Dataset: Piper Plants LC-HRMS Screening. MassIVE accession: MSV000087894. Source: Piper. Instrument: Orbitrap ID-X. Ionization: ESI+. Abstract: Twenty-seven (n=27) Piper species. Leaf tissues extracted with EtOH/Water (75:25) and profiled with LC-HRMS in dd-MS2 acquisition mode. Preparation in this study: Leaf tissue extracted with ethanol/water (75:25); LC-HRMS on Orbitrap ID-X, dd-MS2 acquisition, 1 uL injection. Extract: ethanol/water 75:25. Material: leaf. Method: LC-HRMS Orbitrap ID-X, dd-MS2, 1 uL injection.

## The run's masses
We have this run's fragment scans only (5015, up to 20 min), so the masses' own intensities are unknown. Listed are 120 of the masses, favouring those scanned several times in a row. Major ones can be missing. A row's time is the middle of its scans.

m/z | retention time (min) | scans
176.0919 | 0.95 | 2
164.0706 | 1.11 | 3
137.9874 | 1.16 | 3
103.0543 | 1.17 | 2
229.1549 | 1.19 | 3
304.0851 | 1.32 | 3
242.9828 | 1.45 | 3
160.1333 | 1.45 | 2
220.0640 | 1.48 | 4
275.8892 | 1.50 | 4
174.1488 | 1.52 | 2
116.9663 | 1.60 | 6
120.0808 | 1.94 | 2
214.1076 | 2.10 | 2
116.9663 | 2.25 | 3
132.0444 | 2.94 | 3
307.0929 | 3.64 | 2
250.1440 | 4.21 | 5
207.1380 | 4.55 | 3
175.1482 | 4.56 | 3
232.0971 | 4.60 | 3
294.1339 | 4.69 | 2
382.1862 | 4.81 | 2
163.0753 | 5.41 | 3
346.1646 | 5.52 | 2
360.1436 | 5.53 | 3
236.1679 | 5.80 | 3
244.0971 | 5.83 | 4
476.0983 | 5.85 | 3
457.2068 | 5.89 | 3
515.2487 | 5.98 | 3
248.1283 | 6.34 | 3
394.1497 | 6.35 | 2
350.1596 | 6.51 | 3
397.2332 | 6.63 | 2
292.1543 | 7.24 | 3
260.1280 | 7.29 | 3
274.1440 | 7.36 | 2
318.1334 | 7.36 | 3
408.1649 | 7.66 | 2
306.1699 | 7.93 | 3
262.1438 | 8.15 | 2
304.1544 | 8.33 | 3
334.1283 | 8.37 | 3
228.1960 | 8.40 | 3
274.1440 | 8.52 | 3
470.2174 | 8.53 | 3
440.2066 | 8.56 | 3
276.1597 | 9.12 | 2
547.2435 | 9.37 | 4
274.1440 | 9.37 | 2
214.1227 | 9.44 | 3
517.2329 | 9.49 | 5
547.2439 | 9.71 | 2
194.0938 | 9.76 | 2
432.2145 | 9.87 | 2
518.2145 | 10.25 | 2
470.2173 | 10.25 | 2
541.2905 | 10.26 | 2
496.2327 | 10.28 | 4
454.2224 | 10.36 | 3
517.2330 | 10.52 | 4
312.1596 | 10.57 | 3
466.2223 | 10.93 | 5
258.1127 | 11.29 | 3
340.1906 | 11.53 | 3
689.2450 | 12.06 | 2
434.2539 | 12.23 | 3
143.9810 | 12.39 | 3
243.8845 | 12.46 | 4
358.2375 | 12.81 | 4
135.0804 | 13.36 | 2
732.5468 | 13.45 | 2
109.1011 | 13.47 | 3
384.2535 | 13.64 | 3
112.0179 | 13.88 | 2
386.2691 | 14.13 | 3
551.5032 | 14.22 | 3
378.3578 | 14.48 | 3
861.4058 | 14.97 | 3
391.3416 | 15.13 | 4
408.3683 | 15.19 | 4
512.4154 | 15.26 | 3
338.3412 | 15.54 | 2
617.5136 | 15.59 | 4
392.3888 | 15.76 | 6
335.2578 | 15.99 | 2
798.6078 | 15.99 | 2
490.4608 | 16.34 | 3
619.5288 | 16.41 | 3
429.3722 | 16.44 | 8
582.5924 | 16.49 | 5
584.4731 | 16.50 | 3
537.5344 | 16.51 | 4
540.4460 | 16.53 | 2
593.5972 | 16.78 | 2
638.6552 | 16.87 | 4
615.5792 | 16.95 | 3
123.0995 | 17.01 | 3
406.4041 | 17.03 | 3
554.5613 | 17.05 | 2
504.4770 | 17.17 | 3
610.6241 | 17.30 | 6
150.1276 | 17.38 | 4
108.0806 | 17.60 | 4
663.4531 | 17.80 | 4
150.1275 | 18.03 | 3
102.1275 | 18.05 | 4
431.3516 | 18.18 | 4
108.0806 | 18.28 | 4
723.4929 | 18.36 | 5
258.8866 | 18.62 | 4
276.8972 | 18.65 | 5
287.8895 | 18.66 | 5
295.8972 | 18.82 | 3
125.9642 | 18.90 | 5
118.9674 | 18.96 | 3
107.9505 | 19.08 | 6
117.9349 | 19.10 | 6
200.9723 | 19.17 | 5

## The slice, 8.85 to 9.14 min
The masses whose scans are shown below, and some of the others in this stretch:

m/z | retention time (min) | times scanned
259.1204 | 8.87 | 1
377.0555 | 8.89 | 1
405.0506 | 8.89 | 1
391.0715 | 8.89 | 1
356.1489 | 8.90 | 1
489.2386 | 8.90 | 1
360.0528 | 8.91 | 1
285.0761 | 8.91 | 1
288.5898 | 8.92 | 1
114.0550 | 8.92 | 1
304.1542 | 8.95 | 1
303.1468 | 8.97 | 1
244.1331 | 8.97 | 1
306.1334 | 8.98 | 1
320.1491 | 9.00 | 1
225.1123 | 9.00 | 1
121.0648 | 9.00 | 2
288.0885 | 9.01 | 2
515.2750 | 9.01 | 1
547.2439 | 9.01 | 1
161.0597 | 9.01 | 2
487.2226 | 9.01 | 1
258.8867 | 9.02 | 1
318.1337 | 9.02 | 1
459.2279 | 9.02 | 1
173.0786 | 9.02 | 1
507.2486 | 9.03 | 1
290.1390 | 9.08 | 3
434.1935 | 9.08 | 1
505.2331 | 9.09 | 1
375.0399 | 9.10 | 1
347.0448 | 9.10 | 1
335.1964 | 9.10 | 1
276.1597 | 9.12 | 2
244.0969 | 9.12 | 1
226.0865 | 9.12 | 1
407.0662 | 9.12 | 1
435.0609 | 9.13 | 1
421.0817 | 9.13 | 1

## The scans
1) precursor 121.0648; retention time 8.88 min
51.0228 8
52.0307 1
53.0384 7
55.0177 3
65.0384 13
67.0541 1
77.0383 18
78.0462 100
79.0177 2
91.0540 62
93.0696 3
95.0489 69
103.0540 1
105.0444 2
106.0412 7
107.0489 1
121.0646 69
Composition C8H9O+; not identified further. Estimated probability 1.00.
Assigned peaks:
51.0228: C4H3+ (C4H6O lost)
53.0384: C4H5+ (C4H4O lost)
65.0384: C5H5+ (C3H4O lost)
77.0383: C6H5+ (C2H4O lost)
78.0462: C6H6+•
91.0540: C7H7+ (CH2O lost)
95.0489: C6H7O+ (C2H2 lost)
121.0646: precursor

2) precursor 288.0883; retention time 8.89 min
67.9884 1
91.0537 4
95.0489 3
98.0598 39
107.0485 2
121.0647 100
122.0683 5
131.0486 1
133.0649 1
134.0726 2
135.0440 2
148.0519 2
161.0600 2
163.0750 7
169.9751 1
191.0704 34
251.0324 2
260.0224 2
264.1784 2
Low-mass fragments fit 121.0647 C8H9O+, 98.0598 C5H8NO+. Formula: undetermined. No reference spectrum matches.

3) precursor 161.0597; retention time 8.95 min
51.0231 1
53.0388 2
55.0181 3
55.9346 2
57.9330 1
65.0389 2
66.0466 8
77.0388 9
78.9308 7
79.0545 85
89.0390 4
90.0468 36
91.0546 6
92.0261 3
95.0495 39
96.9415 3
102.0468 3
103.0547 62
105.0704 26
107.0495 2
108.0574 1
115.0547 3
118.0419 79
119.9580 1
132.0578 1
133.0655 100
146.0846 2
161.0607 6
Composition C10H9O2+; not identified further. May be an in-source fragment. Estimated probability 1.00.
Assigned peaks:
77.0388: C6H5+ (C4H4O2 lost)
79.0545: C6H7+ (C4H2O2 lost)
90.0468: C7H6+•
91.0546: C7H7+ (C3H2O2 lost)
95.0495: C6H7O+ (C4H2O lost)
103.0547: C8H7+ (C2H2O2 lost)
105.0704: C8H9+ (C2O2 lost)
118.0419: C8H6O+•
133.0655: C9H9O+ (CO lost)
161.0607: precursor

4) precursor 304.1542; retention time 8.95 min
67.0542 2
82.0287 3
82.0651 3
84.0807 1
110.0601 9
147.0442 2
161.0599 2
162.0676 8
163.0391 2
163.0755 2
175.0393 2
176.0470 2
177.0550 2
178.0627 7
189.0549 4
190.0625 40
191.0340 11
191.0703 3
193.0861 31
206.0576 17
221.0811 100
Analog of Cinoctramide (COc1cc(C=CC(=O)N2CCCCCCC2)cc(OC)c1OC); mass difference -30.0470, -C2H6. Ion C17H22NO4+, neutral C17H21NO4.
Assigned peaks:
82.0651: C5H8N+
84.0807: C5H10N+
110.0601: C6H8NO+
147.0442: C9H7O2+
161.0599: C10H9O2+
163.0391: C9H7O3+
163.0755: C10H11O2+
175.0393: C10H7O3+
177.0550: C10H9O3+
189.0549: C11H9O3+
190.0625: C11H10O3+•
191.0340: C10H7O4+
191.0703: C11H11O3+
193.0861: C11H13O3+
206.0576: C11H10O4+•
221.0811: C12H13O4+ (C5H9N lost)

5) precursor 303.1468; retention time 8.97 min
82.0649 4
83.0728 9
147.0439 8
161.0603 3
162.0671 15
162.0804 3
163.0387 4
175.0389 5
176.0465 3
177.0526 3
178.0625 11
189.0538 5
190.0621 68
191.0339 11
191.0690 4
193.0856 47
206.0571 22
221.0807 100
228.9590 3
Probably not a sample metabolite as such: calcium adduct ion, CaC11H25N3O4+. Estimated probability 0.56.

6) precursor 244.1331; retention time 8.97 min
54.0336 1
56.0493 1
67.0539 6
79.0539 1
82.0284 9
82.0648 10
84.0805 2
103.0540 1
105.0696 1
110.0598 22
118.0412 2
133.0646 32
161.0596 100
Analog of Piperlotine A (COc1ccc(C=CC(=O)N2CCCC2)cc1); mass difference +12.0000, +C. That gives C15H17NO2 ([M+H]+). Treat the relationship as a lead only.
Assigned peaks:
67.0539: C5H7+
79.0539: C6H7+
82.0648: C5H8N+
84.0805: C5H10N+
103.0540: C8H7+
105.0696: C8H9+
110.0598: C6H8NO+
133.0646: C9H9O+
161.0596: C10H9O2+ (C5H9N lost)

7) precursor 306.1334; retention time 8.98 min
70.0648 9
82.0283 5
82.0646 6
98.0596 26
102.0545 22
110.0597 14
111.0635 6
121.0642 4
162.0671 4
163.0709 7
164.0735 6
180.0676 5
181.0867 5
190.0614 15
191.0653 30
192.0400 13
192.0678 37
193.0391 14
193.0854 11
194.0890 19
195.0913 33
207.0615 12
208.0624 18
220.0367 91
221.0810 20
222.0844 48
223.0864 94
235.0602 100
Ion C16H20NO5+, likely [M+H]+ of C16H19NO5; structure open.

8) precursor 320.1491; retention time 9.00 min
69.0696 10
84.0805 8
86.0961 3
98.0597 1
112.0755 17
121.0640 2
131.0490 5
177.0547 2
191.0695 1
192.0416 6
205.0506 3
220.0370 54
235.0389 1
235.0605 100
Ion C17H22NO5+, likely [M+H]+ of C17H21NO5; structure open. Estimated probability 0.89.
Assigned peaks:
69.0696: C5H9+
84.0805: C5H10N+
112.0755: C6H10NO+
131.0490: C9H7O+
220.0370: C11H8O5+•
235.0605: C12H11O5+ (C5H11N lost)

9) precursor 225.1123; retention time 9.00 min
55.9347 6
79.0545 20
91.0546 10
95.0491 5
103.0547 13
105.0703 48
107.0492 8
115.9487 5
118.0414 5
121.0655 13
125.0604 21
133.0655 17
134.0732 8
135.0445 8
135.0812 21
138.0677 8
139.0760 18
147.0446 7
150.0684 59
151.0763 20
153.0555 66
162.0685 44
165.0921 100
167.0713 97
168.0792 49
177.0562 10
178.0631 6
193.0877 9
Ion formula probably C12H17O4+. This spectrum alone may not be enough to confirm it.

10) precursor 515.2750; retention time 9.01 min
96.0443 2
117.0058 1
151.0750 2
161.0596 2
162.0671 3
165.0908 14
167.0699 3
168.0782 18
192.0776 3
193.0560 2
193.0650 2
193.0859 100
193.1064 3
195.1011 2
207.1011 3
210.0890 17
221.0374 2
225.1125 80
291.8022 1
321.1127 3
Ion formula probably C28H39N2O7+. Estimated probability 0.77.
Assigned peaks:
165.0908: C10H13O2+
168.0782: C9H12O3+•
193.0859: C11H13O3+
210.0890: C11H14O4+•
225.1125: C12H17O4+

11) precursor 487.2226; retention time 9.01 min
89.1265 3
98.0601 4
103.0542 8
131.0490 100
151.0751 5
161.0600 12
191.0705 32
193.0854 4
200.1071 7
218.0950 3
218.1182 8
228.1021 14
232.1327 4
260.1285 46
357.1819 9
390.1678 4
Ion formula probably C29H31N2O5+. Estimated probability 0.66.
Assigned peaks:
103.0542: C8H7+
131.0490: C9H7O+
151.0751: C9H11O2+
161.0600: C10H9O2+
191.0705: C11H11O3+
193.0854: C11H13O3+
200.1071: C13H14NO+
228.1021: C14H14NO2+
232.1327: C14H18NO2+
260.1285: C15H18NO3+

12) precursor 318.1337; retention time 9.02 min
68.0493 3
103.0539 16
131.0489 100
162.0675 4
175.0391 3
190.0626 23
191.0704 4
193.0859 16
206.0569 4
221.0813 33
Composition C17H20NO5+; not identified further. Estimated probability 1.00.
Assigned peaks:
103.0539: C8H7+
131.0489: C9H7O+
190.0626: C11H10O3+•
193.0859: C11H13O3+
221.0813: C12H13O4+ (C5H7NO lost)

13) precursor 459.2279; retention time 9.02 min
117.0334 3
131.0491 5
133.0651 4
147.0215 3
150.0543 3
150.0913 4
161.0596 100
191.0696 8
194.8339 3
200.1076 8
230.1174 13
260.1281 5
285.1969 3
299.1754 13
Composition C28H31N2O4+; not identified further. Estimated probability 0.91.
Chance of each structure for C14H15NO2 [2M+H]+:
COc1ccc(C=CC(=O)N2C=CCC2)cc1 (in silico) 15%
3-(4-methoxyphenyl)-N-methyl-N-prop-2-ynylprop-2-enamide, C#CCN(C)C(=O)C=Cc1ccc(OC)cc1 6%
none of these 79%
Assigned peaks:
131.0491: C9H7O+
133.0651: C9H9O+
161.0596: C10H9O2+
191.0696: C11H11O3+
200.1076: C13H14NO+
230.1174: C14H16NO2+
260.1281: C15H18NO3+
299.1754: C18H23N2O2+

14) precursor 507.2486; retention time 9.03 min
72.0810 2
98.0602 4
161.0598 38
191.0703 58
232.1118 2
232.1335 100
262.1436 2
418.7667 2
Ion formula probably C29H35N2O6+. Estimated probability 0.74.
Assigned peaks:
161.0598: C10H9O2+
191.0703: C11H11O3+
232.1335: C14H18NO2+

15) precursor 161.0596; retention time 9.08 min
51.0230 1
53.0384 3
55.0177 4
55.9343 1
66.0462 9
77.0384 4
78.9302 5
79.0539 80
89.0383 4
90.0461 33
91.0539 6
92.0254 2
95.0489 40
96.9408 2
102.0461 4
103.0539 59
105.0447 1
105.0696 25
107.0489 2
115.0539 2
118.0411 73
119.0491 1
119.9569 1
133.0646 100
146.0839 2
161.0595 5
Composition C10H9O2+; not identified further. Estimated probability 1.00.
Assigned peaks:
77.0384: C6H5+ (C4H4O2 lost)
79.0539: C6H7+ (C4H2O2 lost)
90.0461: C7H6+•
91.0539: C7H7+ (C3H2O2 lost)
95.0489: C6H7O+ (C4H2O lost)
103.0539: C8H7+ (C2H2O2 lost)
105.0696: C8H9+ (C2O2 lost)
118.0411: C8H6O+•
133.0646: C9H9O+ (CO lost)
161.0595: precursor

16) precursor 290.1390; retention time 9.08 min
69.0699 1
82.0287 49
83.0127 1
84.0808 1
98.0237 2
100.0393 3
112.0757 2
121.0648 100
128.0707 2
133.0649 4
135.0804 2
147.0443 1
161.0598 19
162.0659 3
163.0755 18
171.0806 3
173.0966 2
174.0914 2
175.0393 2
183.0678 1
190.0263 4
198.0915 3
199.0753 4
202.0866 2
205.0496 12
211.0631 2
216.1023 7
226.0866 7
Ion C16H20NO4+, likely [M+H]+ of C16H19NO4; structure open. Estimated probability 0.92.
Assigned peaks:
82.0287: C4H4NO+
121.0648: C8H9O+
161.0598: C10H9O2+
163.0755: C10H11O2+
199.0753: C13H11O2+ (C3H9NO2 lost)
205.0496: C11H9O4+ (C5H11N lost)
216.1023: C13H14NO2+ (C3H6O2 lost)
226.0866: C14H12NO2+

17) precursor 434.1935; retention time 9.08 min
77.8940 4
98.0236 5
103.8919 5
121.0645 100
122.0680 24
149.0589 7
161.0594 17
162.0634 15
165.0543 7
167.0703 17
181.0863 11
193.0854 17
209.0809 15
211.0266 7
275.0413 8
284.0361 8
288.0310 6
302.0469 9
Low-mass fragments fit 167.0703 C9H11O3+, 121.0645 C8H9O+. Formula: undetermined. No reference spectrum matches.

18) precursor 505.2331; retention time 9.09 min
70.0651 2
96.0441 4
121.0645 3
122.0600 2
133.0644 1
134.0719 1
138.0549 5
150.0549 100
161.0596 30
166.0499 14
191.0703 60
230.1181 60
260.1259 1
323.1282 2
Ion formula probably C29H33N2O6+. Estimated probability 0.58.
Assigned peaks:
96.0441: C5H6NO+
138.0549: C7H8NO2+
150.0549: C8H8NO2+
161.0596: C10H9O2+
166.0499: C8H8NO3+
191.0703: C11H11O3+
230.1181: C14H16NO2+

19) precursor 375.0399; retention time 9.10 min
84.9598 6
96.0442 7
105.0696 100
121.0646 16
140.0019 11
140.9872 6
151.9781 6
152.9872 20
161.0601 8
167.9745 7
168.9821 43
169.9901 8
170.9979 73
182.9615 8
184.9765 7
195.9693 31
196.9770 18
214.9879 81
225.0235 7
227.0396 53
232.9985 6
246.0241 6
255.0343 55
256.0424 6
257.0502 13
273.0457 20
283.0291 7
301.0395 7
Low-mass fragments fit 121.0646 C8H9O+, 105.0696 C8H9+, 96.0442 C5H6NO+. Formula: undetermined. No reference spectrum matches.

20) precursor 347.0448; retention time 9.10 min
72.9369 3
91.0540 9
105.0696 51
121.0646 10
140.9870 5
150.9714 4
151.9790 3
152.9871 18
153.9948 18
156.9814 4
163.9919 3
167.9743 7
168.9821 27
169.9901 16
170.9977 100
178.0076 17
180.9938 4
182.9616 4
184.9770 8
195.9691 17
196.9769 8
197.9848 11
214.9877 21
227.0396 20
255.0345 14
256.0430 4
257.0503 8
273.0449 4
Probably not a sample metabolite as such: iron adduct ion, FeC15H17NO5+. Estimated probability 0.80.

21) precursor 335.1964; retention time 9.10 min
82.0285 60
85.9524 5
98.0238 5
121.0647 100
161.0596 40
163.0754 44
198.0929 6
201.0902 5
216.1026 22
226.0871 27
Ion C18H27N2O4+, likely [M+H]+ of C18H26N2O4; structure open. Estimated probability 0.74.
Assigned peaks:
82.0285: C4H4NO+
98.0238: C4H4NO2+
121.0647: C8H9O+
161.0596: C10H9O2+
163.0754: C10H11O2+
201.0902: C13H13O2+

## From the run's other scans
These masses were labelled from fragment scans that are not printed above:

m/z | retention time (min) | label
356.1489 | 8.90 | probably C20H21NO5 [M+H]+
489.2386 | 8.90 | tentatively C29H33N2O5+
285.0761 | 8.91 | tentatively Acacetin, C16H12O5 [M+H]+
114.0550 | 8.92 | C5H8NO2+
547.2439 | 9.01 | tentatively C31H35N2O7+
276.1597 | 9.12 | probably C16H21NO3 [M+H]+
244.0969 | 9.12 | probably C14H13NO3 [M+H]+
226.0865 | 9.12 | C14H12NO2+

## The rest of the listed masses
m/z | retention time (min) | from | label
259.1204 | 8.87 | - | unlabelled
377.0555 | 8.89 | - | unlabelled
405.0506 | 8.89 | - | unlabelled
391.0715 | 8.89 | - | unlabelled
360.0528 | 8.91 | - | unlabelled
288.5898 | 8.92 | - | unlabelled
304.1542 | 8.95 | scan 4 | C17H22NO4+
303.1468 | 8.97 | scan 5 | probably a calcium adduct ion
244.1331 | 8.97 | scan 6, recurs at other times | probably C15H17NO2 [M+H]+ (perhaps background, or a peak's tail)
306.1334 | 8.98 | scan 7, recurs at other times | probably C16H19NO5 [M+H]+ (perhaps background, or a peak's tail)
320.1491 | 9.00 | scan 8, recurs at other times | probably C17H21NO5 [M+H]+ (perhaps background, or a peak's tail)
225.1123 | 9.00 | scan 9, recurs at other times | tentatively C12H17O4+ (perhaps background, or a peak's tail)
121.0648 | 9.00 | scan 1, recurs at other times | C8H9O+ (perhaps background, or a peak's tail)
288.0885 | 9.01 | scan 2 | unlabelled
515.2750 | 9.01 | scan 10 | tentatively C28H39N2O7+
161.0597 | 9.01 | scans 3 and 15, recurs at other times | C10H9O2+ (perhaps background, or a peak's tail)
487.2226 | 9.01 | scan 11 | tentatively C29H31N2O5+
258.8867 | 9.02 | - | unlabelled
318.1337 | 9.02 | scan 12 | C17H20NO5+
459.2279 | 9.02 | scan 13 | C28H31N2O4+
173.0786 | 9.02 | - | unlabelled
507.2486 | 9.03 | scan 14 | tentatively C29H35N2O6+
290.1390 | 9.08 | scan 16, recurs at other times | probably C16H19NO4 [M+H]+ (perhaps background, or a peak's tail)
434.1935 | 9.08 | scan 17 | unlabelled
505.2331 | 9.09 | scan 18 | tentatively C29H33N2O6+
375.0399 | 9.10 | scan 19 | unlabelled
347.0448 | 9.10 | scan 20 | probably an iron adduct ion
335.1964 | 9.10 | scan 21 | probably C18H26N2O4 [M+H]+
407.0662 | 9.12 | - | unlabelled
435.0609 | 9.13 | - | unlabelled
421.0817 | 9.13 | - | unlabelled